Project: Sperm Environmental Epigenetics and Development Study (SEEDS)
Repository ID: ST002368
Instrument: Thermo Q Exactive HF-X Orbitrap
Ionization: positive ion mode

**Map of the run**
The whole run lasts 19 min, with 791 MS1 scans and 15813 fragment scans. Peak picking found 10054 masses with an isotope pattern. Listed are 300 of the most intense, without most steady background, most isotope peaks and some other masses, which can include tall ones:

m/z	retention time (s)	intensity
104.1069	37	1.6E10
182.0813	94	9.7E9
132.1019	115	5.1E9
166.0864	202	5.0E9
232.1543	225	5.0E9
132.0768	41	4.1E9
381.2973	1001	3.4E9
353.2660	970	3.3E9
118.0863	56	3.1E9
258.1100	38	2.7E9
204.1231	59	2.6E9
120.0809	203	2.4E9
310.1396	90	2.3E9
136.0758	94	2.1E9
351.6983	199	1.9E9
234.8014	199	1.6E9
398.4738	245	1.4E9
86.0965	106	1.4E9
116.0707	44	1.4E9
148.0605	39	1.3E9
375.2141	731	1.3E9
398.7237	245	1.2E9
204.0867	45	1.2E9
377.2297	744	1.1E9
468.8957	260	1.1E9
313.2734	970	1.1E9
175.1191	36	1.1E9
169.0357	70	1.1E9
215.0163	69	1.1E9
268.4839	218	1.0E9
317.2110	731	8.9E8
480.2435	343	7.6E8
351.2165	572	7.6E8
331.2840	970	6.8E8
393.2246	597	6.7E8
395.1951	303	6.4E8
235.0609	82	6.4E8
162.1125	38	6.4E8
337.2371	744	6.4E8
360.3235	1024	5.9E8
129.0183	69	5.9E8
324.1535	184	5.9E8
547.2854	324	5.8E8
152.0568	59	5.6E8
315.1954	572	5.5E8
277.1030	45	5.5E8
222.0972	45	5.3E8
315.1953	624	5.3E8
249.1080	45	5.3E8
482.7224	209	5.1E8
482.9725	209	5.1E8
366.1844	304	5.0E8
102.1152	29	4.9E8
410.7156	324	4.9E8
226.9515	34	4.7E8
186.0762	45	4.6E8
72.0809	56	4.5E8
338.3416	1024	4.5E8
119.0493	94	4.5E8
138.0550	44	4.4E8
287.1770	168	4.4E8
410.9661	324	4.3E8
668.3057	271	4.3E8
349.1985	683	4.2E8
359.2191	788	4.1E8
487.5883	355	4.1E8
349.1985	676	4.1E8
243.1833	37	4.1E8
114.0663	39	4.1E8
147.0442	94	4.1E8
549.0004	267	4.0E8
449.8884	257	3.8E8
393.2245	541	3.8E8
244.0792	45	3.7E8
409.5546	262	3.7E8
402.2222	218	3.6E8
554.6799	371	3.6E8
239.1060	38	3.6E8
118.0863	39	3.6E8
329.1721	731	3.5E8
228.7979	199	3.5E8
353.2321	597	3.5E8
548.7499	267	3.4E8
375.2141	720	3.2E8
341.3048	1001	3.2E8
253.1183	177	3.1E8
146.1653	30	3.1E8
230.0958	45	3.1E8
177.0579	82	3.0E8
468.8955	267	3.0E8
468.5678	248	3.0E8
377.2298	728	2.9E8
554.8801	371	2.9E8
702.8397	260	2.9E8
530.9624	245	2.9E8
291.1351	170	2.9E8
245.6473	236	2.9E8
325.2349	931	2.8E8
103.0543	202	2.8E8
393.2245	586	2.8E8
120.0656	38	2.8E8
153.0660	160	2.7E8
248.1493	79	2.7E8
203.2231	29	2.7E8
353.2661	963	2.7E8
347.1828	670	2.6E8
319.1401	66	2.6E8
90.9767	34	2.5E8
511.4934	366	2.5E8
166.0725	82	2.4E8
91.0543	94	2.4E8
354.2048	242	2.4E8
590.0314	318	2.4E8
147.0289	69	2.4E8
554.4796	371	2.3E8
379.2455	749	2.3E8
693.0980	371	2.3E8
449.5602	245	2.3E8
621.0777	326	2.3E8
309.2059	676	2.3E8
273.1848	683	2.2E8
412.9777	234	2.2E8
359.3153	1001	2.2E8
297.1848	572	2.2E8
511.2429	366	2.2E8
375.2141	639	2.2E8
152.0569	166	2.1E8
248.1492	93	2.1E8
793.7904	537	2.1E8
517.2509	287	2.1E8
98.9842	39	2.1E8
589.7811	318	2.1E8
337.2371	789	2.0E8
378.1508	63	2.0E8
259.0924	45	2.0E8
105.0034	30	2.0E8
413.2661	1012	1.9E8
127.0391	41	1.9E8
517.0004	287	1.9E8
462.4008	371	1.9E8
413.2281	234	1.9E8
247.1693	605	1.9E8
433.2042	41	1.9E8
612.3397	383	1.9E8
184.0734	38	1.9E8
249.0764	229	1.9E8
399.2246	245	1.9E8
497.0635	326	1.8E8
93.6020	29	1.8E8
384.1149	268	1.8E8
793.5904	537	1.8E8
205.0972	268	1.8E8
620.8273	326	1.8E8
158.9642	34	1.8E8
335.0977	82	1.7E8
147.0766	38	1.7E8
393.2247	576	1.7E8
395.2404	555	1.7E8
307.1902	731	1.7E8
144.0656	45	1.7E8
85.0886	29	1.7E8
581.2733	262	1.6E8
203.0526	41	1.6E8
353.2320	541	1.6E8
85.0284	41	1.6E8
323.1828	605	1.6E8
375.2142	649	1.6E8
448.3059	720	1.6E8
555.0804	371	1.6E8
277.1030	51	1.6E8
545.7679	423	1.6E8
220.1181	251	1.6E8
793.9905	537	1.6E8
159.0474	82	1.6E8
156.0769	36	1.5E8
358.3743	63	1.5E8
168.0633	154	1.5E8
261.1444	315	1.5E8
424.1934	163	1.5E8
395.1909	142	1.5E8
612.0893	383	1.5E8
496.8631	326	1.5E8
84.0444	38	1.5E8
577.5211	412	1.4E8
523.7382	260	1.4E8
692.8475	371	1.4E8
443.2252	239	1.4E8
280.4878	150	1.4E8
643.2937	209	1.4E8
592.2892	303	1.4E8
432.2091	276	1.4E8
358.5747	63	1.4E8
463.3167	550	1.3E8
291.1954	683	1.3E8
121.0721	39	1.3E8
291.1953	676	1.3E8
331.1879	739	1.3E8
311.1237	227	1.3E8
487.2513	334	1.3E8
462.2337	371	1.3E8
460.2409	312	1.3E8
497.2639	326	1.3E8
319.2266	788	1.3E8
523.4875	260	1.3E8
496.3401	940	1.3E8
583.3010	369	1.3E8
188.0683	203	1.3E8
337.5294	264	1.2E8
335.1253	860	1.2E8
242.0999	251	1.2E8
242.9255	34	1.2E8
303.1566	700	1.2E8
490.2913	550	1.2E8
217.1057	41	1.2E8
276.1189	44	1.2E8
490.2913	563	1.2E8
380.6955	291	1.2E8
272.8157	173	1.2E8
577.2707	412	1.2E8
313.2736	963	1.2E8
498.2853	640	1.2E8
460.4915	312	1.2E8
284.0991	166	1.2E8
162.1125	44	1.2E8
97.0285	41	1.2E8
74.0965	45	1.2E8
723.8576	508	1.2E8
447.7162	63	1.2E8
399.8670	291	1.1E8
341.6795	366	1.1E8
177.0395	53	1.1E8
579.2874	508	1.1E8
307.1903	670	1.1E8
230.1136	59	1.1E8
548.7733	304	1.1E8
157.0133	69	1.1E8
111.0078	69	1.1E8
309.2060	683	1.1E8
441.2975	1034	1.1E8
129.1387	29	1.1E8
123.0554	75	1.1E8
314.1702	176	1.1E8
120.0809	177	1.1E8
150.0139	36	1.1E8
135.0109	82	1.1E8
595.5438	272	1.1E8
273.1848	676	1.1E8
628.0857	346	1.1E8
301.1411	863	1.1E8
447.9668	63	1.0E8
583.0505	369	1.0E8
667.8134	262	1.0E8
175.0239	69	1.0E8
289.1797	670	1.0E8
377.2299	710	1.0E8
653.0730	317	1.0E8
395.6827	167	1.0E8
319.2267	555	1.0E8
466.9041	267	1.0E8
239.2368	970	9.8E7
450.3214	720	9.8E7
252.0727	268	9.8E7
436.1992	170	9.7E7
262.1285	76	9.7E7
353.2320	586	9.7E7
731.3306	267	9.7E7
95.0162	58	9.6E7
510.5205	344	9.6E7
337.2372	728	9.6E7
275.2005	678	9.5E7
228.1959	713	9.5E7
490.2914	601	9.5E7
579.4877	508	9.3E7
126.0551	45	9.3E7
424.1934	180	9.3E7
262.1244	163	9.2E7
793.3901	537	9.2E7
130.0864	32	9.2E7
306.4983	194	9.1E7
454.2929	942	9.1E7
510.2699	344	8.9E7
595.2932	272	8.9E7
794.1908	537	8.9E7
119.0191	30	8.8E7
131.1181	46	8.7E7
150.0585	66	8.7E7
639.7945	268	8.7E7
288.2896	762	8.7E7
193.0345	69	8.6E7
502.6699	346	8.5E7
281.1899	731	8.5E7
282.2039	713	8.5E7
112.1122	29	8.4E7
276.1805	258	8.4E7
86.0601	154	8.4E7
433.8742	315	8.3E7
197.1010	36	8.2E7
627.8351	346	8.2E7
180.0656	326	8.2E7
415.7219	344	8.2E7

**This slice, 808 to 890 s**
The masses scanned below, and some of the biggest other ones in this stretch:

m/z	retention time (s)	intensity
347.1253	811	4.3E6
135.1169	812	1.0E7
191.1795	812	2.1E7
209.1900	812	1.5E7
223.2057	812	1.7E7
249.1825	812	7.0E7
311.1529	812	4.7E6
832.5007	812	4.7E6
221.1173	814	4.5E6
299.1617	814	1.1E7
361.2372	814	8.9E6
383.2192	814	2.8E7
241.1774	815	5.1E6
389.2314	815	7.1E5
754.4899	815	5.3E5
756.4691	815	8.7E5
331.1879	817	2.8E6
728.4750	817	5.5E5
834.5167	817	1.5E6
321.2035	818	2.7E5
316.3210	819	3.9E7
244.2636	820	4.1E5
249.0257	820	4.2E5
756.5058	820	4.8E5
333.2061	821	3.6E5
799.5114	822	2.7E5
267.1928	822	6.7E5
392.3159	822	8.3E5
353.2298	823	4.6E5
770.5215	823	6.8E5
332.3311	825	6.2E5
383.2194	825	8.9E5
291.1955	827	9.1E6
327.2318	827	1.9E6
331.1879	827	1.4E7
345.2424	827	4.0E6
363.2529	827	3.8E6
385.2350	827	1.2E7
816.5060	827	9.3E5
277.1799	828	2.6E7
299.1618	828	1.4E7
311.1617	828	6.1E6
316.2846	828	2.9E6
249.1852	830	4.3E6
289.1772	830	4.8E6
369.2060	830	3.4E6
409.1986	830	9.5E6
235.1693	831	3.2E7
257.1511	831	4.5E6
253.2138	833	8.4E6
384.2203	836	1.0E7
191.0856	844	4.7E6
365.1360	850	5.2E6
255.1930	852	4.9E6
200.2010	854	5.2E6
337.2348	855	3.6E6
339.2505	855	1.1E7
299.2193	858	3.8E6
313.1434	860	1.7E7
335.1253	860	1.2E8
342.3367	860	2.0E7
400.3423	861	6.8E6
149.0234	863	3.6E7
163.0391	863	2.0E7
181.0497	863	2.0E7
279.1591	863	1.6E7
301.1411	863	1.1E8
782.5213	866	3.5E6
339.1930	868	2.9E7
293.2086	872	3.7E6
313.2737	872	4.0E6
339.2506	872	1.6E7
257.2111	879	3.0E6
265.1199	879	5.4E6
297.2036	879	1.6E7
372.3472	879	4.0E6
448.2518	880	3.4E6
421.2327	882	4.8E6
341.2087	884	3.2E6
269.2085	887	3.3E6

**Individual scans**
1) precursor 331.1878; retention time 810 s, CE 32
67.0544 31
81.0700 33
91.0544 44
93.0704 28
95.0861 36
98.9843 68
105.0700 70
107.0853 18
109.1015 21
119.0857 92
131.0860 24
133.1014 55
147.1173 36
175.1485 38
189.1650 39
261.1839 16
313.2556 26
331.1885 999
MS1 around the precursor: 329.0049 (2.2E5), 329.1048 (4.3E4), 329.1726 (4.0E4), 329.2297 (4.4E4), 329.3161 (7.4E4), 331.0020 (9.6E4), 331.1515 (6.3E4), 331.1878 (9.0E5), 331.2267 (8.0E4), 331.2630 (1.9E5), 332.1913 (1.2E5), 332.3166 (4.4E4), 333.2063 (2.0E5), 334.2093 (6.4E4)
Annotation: Ion C18H28NaO4+, likely [M+Na]+ of C18H28O4; structure open. (p = 0.86).
Fragment ions:
331.1885 C18H28NaO4+ (precursor)
189.1650 C14H21+
175.1485 C13H19+
147.1173 C11H15+
133.1014 C10H13+
131.0860 C10H11+
119.0857 C9H11+
109.1015 C8H13+
107.0853 C8H11+
105.0700 C8H9+
95.0861 C7H11+
93.0704 C7H9+
91.0544 C7H7+
81.0700 C6H9+
67.0544 C5H7+

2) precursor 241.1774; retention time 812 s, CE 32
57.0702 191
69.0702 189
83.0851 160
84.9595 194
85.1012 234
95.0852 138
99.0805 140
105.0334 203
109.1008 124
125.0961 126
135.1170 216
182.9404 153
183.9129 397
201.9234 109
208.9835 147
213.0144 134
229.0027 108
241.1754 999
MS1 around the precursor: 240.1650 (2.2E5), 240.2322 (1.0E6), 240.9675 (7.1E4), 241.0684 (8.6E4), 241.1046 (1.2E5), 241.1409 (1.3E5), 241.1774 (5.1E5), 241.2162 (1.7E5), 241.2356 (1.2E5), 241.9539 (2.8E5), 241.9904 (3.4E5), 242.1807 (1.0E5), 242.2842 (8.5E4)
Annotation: By mass alone: 85.1012 C6H13+, 57.0702 C4H9+. The spectrum may be mixed.

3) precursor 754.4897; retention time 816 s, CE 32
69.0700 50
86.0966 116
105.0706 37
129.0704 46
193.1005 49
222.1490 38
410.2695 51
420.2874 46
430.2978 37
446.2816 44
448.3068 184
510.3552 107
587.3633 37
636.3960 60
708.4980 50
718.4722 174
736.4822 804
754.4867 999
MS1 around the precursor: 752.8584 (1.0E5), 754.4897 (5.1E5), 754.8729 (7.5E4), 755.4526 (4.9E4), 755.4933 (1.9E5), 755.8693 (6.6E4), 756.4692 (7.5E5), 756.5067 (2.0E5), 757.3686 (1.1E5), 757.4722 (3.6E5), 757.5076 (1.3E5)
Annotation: By mass alone: 129.0704 C10H9+, 86.0966 C5H12N+, 69.0700 C5H9+.

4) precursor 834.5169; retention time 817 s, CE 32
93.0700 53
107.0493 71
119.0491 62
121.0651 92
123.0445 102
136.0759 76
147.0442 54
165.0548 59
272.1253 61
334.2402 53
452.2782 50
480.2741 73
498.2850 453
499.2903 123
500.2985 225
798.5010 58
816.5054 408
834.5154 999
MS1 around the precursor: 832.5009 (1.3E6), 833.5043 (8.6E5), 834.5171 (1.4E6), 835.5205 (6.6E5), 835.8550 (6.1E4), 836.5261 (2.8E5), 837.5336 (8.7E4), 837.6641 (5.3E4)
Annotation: Mass differences fit H2O to 816.5054. By mass alone: 136.0759 C8H10NO+, 123.0445 C7H7O2+, 121.0651 C8H9O+, 107.0493 C7H7O+, 93.0700 C7H9+. Possible markers: 136.0759 (tyrosine immonium).

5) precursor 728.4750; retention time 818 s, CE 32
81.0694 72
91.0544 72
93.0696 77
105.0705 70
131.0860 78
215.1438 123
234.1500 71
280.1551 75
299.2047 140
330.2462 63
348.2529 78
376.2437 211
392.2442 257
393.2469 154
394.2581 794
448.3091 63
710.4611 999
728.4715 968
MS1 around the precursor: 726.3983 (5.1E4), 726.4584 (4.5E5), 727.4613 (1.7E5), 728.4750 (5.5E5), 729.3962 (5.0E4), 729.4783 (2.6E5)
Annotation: Best ion formula, uncertain: C42H66NO9+. (p = 0.57).
Fragment ions:
728.4715 C42H66NO9+ (precursor)
710.4611 C42H64NO8+
394.2581 C22H36NO5+
393.2469 C29H31N+•
392.2442 C22H34NO5+
348.2529 C21H34NO3+
280.1551 C15H22NO4+
234.1500 C14H20NO2+
215.1438 C15H19O+
131.0860 C10H11+
105.0705 C8H9+
93.0696 C7H9+
91.0544 C7H7+
81.0694 C6H9+

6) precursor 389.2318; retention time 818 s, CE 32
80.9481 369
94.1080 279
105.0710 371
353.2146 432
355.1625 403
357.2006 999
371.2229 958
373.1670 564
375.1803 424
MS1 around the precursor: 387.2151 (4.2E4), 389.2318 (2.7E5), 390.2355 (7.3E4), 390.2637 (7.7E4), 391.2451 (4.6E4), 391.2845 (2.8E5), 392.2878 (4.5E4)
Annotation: Ion formula C23H33O5+; adduct and structure open. A better scan would help confirm this.

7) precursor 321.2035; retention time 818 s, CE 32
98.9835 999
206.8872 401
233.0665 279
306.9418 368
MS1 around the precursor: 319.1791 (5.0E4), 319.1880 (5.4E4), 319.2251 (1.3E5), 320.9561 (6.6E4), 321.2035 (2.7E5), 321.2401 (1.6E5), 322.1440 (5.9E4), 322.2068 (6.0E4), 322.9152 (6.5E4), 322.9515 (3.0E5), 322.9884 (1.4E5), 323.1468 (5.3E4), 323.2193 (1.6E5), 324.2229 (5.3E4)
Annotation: Best ion formula, uncertain: C17H30NaO4+. This ion alone may not settle the call.

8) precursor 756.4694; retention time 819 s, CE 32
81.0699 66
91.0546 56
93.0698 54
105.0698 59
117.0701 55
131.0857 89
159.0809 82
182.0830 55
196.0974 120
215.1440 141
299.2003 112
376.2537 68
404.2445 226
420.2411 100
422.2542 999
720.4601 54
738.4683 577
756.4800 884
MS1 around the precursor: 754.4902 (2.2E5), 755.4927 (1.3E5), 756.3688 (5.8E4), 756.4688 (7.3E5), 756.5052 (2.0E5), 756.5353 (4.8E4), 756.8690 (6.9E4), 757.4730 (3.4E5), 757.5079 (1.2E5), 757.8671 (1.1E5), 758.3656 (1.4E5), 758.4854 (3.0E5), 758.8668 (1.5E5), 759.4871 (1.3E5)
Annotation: By mass alone: 131.0857 C10H11+, 117.0701 C9H9+, 105.0698 C8H9+, 93.0698 C7H9+, 91.0546 C7H7+, 81.0699 C6H9+.

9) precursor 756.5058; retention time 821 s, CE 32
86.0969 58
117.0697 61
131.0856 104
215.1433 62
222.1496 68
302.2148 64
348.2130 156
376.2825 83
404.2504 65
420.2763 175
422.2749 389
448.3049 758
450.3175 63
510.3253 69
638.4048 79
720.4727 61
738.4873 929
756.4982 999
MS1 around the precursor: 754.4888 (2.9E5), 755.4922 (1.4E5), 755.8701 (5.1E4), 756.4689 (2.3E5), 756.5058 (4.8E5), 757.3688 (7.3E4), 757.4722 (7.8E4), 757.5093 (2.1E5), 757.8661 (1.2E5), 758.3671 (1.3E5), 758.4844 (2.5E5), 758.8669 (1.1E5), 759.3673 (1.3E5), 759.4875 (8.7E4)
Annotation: By mass alone: 131.0856 C10H11+, 117.0697 C9H9+, 86.0969 C5H12N+.

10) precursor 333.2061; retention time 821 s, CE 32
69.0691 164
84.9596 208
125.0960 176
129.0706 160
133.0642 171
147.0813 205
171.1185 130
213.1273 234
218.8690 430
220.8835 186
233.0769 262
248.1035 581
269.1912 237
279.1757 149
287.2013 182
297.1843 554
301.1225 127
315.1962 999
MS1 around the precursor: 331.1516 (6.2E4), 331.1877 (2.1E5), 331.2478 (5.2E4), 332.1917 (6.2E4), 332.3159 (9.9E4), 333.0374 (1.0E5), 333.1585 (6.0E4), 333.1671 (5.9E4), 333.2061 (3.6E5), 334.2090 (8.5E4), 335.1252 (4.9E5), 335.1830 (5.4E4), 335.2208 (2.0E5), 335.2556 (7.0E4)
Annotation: Ion formula C20H29O4+; adduct and structure open. (p = 0.99).
Fragment ions:
315.1962 C20H27O3+
297.1843 C20H25O2+
287.2013 C19H27O2+
279.1757 C20H23O+
269.1912 C19H25O+
213.1273 C15H17O+
147.0813 C10H11O+
133.0642 C9H9O+
129.0706 C10H9+
125.0960 C8H13O+
69.0691 C5H9+

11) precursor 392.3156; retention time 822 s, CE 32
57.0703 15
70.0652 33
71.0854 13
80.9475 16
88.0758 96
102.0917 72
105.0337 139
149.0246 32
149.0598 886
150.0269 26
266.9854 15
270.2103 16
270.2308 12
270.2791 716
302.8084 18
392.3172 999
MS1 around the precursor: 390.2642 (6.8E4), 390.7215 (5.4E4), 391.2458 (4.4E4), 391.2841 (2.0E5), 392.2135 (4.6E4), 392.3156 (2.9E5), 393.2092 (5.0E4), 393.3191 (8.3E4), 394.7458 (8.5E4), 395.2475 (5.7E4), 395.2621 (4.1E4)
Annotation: Best ion formula, uncertain: C24H42NO3+. (p = 0.71). Likely class: Benzene and substituted derivatives.
Fragment ions:
392.3172 C24H42NO3+ (precursor)
270.2791 C17H36NO+
149.0598 C9H9O2+
105.0337 C7H5O+
102.0917 C5H12NO+
88.0758 C4H10NO+
Possible structures for C24H41NO3 [M+H]+ (probability):
19% CCCCCCCCCCCCCN(CCO)CCOC(=O)c1ccccc1 (in silico)
81% not listed

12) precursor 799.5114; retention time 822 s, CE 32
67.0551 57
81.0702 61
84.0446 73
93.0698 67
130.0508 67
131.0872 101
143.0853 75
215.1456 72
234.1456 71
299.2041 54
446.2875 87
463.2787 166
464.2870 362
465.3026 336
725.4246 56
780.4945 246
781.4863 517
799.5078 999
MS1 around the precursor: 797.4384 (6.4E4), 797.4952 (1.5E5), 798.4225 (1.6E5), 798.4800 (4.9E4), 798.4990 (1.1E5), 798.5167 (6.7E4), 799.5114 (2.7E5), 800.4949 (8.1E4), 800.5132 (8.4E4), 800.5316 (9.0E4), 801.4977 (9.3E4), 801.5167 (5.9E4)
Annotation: By mass alone: 143.0853 C11H11+, 93.0698 C7H9+, 84.0446 C4H6NO+, 81.0702 C6H9+.

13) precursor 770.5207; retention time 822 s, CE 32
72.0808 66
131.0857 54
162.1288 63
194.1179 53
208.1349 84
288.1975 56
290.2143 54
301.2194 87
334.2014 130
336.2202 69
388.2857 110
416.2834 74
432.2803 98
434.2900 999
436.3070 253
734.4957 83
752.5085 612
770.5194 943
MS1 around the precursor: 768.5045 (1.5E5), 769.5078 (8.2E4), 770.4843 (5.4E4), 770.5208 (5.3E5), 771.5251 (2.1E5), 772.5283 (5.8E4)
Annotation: By mass alone: 131.0857 C10H11+, 72.0808 C4H10N+.

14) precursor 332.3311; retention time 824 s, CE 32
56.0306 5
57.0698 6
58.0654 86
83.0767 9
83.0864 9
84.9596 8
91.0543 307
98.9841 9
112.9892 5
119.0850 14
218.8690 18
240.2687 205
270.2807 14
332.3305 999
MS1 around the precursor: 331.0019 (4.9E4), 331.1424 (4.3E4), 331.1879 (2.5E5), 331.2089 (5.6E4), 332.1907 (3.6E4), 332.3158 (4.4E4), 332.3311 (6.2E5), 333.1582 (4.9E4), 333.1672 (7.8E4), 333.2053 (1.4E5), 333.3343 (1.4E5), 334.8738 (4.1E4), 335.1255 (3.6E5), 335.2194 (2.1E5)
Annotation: Benzyl-dimethyl-tetradecylammonium, CCCCCCCCCCCCCC[N+](C)(C)Cc1ccccc1 or a close isomer (C23H42N, [M]+). (p = 0.95). Likely class: Benzene and substituted derivatives.
Fragment ions:
332.3305 C23H42N+ (precursor)
240.2687 C16H34N+
119.0850 C9H11+
91.0543 C7H7+
58.0654 C3H8N+

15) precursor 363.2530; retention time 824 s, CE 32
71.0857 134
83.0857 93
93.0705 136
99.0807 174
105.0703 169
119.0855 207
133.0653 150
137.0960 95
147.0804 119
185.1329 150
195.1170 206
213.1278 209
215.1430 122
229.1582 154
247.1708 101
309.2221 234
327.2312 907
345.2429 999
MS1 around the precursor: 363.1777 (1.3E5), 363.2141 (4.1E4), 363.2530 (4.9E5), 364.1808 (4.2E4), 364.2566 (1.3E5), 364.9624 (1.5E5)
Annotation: Ion formula C22H35O4+; adduct and structure open. (p = 1.00).
Fragment ions:
345.2429 C22H33O3+
327.2312 C22H31O2+
309.2221 C22H29O+
229.1582 C16H21O+
215.1430 C15H19O+
195.1170 C15H15+
185.1329 C14H17+
147.0804 C10H11O+
137.0960 C9H13O+
133.0653 C9H9O+
119.0855 C9H11+
105.0703 C8H9+
99.0807 C6H11O+
93.0705 C7H9+
83.0857 C6H11+
71.0857 C5H11+

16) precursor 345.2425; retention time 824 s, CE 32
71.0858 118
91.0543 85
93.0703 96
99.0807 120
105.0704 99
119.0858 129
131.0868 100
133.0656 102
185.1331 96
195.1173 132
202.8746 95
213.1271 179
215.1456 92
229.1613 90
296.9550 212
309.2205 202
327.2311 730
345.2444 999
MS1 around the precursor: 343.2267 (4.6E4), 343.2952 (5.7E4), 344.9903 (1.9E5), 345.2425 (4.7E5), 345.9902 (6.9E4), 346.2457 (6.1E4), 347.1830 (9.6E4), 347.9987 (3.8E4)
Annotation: Appears at about the same time as scan 15, and the two masses fit one molecule, C22H34O4, as [M+H]+ there and [M+H-H2O]+ here. So this ion is probably C22H33O3+.
Fragment ions:
345.2444 C22H33O3+ (precursor)
327.2311 C22H31O2+
309.2205 C22H29O+
213.1271 C15H17O+
185.1331 C14H17+
133.0656 C9H9O+
119.0858 C9H11+
105.0704 C8H9+
99.0807 C6H11O+
93.0703 C7H9+
91.0543 C7H7+
71.0858 C5H11+

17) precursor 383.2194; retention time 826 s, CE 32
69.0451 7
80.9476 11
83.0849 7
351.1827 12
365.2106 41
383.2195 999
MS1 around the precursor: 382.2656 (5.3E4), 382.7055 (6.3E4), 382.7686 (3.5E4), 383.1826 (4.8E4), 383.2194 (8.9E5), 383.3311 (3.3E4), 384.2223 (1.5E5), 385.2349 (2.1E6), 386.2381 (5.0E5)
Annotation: Ion formula C22H32NaO4+; adduct and structure open. This ion alone may not settle the call.

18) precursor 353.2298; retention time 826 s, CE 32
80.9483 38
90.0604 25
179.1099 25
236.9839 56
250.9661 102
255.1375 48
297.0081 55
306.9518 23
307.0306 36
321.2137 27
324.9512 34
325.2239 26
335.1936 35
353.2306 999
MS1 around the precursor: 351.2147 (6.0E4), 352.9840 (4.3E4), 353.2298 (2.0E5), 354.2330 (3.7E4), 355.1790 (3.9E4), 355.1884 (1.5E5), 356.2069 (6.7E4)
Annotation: Best ion formula, uncertain: C18H34NaO5+. This ion alone may not settle the call.

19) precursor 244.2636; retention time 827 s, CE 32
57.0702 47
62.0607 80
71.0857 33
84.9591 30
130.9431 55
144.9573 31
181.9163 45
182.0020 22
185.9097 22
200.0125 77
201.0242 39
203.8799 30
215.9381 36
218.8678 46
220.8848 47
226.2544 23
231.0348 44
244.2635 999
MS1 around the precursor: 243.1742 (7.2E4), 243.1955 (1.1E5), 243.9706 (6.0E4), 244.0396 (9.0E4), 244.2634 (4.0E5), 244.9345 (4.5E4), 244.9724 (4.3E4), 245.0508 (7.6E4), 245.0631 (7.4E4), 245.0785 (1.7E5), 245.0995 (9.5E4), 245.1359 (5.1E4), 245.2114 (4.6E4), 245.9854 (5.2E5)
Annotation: Ion C15H34NO+, likely [M+H]+ of C15H33NO; structure open.

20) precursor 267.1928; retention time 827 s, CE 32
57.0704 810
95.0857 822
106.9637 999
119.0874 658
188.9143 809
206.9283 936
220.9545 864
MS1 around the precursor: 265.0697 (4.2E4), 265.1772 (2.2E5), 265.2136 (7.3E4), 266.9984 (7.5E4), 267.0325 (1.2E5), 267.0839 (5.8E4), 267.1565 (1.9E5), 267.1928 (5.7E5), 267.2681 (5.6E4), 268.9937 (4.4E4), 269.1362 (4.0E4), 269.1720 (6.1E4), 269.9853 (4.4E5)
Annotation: Reads as inorganic or metal-containing ion. A better scan would help confirm this. (p = 0.78)

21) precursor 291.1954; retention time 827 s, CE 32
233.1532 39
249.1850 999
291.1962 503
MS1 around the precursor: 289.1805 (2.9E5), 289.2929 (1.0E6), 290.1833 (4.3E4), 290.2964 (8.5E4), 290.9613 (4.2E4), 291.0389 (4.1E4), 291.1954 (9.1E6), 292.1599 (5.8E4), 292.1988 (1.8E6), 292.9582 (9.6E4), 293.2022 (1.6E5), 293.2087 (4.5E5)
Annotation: Ion formula C18H27O3+; adduct and structure open. (p = 1.00).
Fragment ions:
291.1962 C18H27O3+ (precursor)
249.1850 C16H25O2+

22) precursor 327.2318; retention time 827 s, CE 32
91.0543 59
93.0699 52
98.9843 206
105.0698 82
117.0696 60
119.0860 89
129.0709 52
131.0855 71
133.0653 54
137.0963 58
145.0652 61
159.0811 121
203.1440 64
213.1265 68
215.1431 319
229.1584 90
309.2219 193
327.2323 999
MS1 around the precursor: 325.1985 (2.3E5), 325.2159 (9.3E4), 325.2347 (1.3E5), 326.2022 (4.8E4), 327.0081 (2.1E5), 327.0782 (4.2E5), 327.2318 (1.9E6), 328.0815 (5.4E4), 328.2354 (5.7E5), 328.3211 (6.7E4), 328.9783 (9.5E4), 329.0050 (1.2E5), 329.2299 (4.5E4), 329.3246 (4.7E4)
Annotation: Comes out with scan 15, and together they fit one molecule, C22H34O4, as [M+H]+ there and [M+H-2H2O]+ here. That would make the ion C22H31O2+.
Fragment ions:
327.2323 C22H31O2+ (precursor)
309.2219 C22H29O+
229.1584 C16H21O+
215.1431 C15H19O+
203.1440 C14H19O+
159.0811 C11H11O+
145.0652 C10H9O+
137.0963 C9H13O+
133.0653 C9H9O+
131.0855 C10H11+
129.0709 C10H9+
119.0860 C9H11+
117.0696 C9H9+
105.0698 C8H9+
93.0699 C7H9+
91.0543 C7H7+
Possible structures for C22H32O3 [M+H-H2O]+ (probability):
11% 1a,1b-dihomo-15-deoxy-delta-12,14-pgj2, CCCCCC=CC=C1C(=O)C=CC1CC=CCCCCCC(=O)O
3% CCCCCC=CC=C1C=CC(=O)C1CC=CCCCCCC(=O)O (in silico)
86% not listed

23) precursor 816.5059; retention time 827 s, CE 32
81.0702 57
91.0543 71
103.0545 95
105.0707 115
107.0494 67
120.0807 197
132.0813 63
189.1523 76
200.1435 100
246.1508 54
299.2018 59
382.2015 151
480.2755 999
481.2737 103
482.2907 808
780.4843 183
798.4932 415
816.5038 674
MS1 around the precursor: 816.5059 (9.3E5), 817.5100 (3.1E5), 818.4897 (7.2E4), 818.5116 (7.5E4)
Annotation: Mass differences fit 2 H2O to 780.4843. By mass alone: 132.0813 C9H10N+, 120.0807 C8H10N+, 107.0494 C7H7O+, 103.0545 C8H7+, 91.0543 C7H7+, 81.0702 C6H9+. Possible markers: 120.0807 (phenylalanine immonium).

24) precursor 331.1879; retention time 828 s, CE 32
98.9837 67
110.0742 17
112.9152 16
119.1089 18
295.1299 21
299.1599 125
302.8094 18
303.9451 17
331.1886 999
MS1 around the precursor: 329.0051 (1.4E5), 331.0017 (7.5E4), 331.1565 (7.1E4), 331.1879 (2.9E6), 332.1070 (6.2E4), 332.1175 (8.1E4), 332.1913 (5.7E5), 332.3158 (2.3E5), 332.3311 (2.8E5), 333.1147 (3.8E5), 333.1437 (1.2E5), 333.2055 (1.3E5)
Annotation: Best ion formula, uncertain: C18H28NaO4+. A better scan would help confirm this.

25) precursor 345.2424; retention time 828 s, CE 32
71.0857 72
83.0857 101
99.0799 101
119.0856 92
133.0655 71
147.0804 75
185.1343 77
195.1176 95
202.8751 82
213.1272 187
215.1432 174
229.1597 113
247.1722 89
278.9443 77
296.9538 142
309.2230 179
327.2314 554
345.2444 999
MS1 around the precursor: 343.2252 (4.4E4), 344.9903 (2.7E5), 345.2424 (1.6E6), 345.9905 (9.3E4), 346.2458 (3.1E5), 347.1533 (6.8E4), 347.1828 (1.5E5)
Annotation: Elutes with scan 15, and together they fit one molecule, C22H34O4, as [M+H]+ there and [M+H-H2O]+ here. So this ion is probably C22H33O3+.
Fragment ions:
345.2444 C22H33O3+ (precursor)
327.2314 C22H31O2+
229.1597 C16H21O+
215.1432 C15H19O+
213.1272 C15H17O+
147.0804 C10H11O+
133.0655 C9H9O+
119.0856 C9H11+
99.0799 C6H11O+
83.0857 C6H11+
71.0857 C5H11+

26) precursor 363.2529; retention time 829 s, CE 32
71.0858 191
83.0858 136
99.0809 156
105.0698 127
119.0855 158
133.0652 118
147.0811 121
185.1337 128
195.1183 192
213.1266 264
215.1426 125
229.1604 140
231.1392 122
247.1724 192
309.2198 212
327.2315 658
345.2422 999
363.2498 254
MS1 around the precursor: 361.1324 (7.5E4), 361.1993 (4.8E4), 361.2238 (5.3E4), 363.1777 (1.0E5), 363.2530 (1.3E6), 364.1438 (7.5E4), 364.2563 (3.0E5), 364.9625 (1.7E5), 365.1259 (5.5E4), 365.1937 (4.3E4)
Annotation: Ion formula C22H35O4+; adduct and structure open. (p = 1.00).
Fragment ions:
363.2498 C22H35O4+ (precursor)
345.2422 C22H33O3+
327.2315 C22H31O2+
231.1392 C15H19O2+
215.1426 C15H19O+
147.0811 C10H11O+
133.0652 C9H9O+
119.0855 C9H11+
105.0698 C8H9+
99.0809 C6H11O+
83.0858 C6H11+
71.0858 C5H11+

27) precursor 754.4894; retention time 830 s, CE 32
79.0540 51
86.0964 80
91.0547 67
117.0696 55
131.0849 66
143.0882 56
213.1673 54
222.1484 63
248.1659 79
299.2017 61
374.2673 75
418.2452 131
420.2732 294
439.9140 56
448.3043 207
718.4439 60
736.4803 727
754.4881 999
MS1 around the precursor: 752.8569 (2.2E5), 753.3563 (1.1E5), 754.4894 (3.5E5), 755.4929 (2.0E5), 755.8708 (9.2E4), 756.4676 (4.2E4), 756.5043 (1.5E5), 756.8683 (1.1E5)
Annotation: Ion C44H68NO9+; neutral C44H67NO9, RDBE 12; structure open.
Fragment ions:
754.4881 C44H68NO9+ (precursor)
736.4803 C44H66NO8+
418.2452 C20H36NO8+
299.2017 C20H27O2+
222.1484 C13H20NO2+
131.0849 C10H11+
117.0696 C9H9+
91.0547 C7H7+
86.0964 C5H12N+
79.0540 C6H7+

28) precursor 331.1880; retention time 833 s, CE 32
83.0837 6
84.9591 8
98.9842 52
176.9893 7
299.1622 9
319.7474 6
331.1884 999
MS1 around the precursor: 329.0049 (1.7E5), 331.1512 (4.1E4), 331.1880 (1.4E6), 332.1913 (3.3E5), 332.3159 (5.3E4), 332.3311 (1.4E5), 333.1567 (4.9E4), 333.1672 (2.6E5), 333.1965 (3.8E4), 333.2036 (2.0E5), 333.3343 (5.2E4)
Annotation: Best ion formula, uncertain: C18H28NaO4+. A better scan would help confirm this. (p = 0.90).
Fragment ions:
331.1884 C18H28NaO4+ (precursor)
299.1622 C17H24NaO3+

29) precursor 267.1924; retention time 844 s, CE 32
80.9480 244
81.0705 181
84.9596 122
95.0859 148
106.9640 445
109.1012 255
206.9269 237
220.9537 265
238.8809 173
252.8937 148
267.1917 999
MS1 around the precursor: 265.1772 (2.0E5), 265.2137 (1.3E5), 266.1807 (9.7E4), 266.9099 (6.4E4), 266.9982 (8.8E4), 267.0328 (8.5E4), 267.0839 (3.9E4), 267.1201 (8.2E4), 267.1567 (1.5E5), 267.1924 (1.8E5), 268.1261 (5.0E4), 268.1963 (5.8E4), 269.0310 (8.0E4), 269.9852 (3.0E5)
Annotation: Reads as inorganic or metal-containing ion. (p = 0.80) The spectrum may be mixed.

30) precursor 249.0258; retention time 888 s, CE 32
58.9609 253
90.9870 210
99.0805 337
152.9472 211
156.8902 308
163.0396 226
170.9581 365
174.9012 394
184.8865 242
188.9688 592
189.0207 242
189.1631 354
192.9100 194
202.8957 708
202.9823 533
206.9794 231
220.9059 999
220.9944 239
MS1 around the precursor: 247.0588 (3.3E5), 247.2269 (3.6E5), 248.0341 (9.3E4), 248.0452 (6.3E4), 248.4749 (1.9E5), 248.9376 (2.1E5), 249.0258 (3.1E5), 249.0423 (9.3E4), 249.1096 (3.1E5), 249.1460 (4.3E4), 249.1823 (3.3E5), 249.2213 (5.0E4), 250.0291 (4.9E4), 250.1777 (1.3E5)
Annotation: Reads as inorganic or metal-containing ion. (p = 0.80) The spectrum may be mixed.

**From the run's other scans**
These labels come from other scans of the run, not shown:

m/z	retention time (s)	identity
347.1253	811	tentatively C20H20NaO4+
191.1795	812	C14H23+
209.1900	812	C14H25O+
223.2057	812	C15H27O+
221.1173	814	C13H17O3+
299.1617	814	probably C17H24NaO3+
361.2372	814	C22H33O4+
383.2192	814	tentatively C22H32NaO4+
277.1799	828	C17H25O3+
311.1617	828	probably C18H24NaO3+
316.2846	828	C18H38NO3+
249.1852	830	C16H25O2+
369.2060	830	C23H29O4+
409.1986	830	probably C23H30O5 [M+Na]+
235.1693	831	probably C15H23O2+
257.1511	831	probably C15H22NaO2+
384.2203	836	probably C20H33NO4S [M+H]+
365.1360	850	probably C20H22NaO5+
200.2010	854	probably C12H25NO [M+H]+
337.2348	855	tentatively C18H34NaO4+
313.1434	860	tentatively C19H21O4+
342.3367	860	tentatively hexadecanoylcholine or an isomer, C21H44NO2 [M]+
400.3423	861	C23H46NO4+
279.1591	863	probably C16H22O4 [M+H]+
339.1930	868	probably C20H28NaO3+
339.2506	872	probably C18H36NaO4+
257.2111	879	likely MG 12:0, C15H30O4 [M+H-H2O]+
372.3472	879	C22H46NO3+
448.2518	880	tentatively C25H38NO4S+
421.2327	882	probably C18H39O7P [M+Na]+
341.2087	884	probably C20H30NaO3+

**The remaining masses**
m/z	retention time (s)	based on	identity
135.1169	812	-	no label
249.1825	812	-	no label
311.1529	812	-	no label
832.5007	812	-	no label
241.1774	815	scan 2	no label
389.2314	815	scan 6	probably C23H33O5+
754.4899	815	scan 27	C44H68NO9+
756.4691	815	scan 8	no label
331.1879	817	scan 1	probably C18H28O4 [M+Na]+
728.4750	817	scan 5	tentatively C42H66NO9+
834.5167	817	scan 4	no label
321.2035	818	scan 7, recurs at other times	tentatively C17H30NaO4+ (perhaps background, or a peak's tail)
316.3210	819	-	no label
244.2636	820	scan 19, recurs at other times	probably C15H33NO [M+H]+ (perhaps background, or a peak's tail)
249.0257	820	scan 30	probably an inorganic or metal-containing ion
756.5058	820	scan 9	no label
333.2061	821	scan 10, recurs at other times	C20H29O4+ (perhaps background, or a peak's tail)
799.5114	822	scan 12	no label
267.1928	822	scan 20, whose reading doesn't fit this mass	no label
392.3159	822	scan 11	tentatively C24H42NO3+
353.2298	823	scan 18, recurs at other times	tentatively C18H34NaO5+ (perhaps background, or a peak's tail)
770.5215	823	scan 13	no label
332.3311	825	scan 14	Benzyl-dimethyl-tetradecylammonium or an isomer, C23H42N [M]+, usually a lab contaminant
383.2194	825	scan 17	probably C22H32NaO4+
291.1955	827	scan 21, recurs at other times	C18H27O3+ (perhaps background, or a peak's tail)
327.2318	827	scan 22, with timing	probably [M+H-2H2O]+ of the molecule that gives 363.2529 (C22H34O4)
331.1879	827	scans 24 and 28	tentatively C18H28NaO4+
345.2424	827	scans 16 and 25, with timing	probably [M+H-H2O]+ of the molecule that gives 363.2529 (C22H34O4)
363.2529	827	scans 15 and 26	C22H35O4+, which with 385.2350, 345.2424 and 327.2318 fits [M+H]+ of C22H34O4
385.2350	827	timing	probably [M+Na]+ of the molecule that gives 363.2529 (C22H34O4)
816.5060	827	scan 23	no label
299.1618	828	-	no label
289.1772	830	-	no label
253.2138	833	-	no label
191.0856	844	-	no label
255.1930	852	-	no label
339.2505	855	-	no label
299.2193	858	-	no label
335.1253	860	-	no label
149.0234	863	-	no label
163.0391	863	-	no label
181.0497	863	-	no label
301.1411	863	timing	probably [M+Na]+ of the molecule that gives 279.1591 (C16H22O4)
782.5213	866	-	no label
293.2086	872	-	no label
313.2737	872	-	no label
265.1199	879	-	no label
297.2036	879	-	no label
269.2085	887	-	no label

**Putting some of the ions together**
- At 827 s, 4 masses probably come from one molecule, C22H34O4: 363.2529 [M+H]+, 385.2350 [M+Na]+, 345.2424 [M+H-H2O]+ and 327.2318 [M+H-2H2O]+.
- At 863 s, 2 masses probably come from one molecule, C16H22O4: 279.1591 [M+H]+ and 301.1411 [M+Na]+.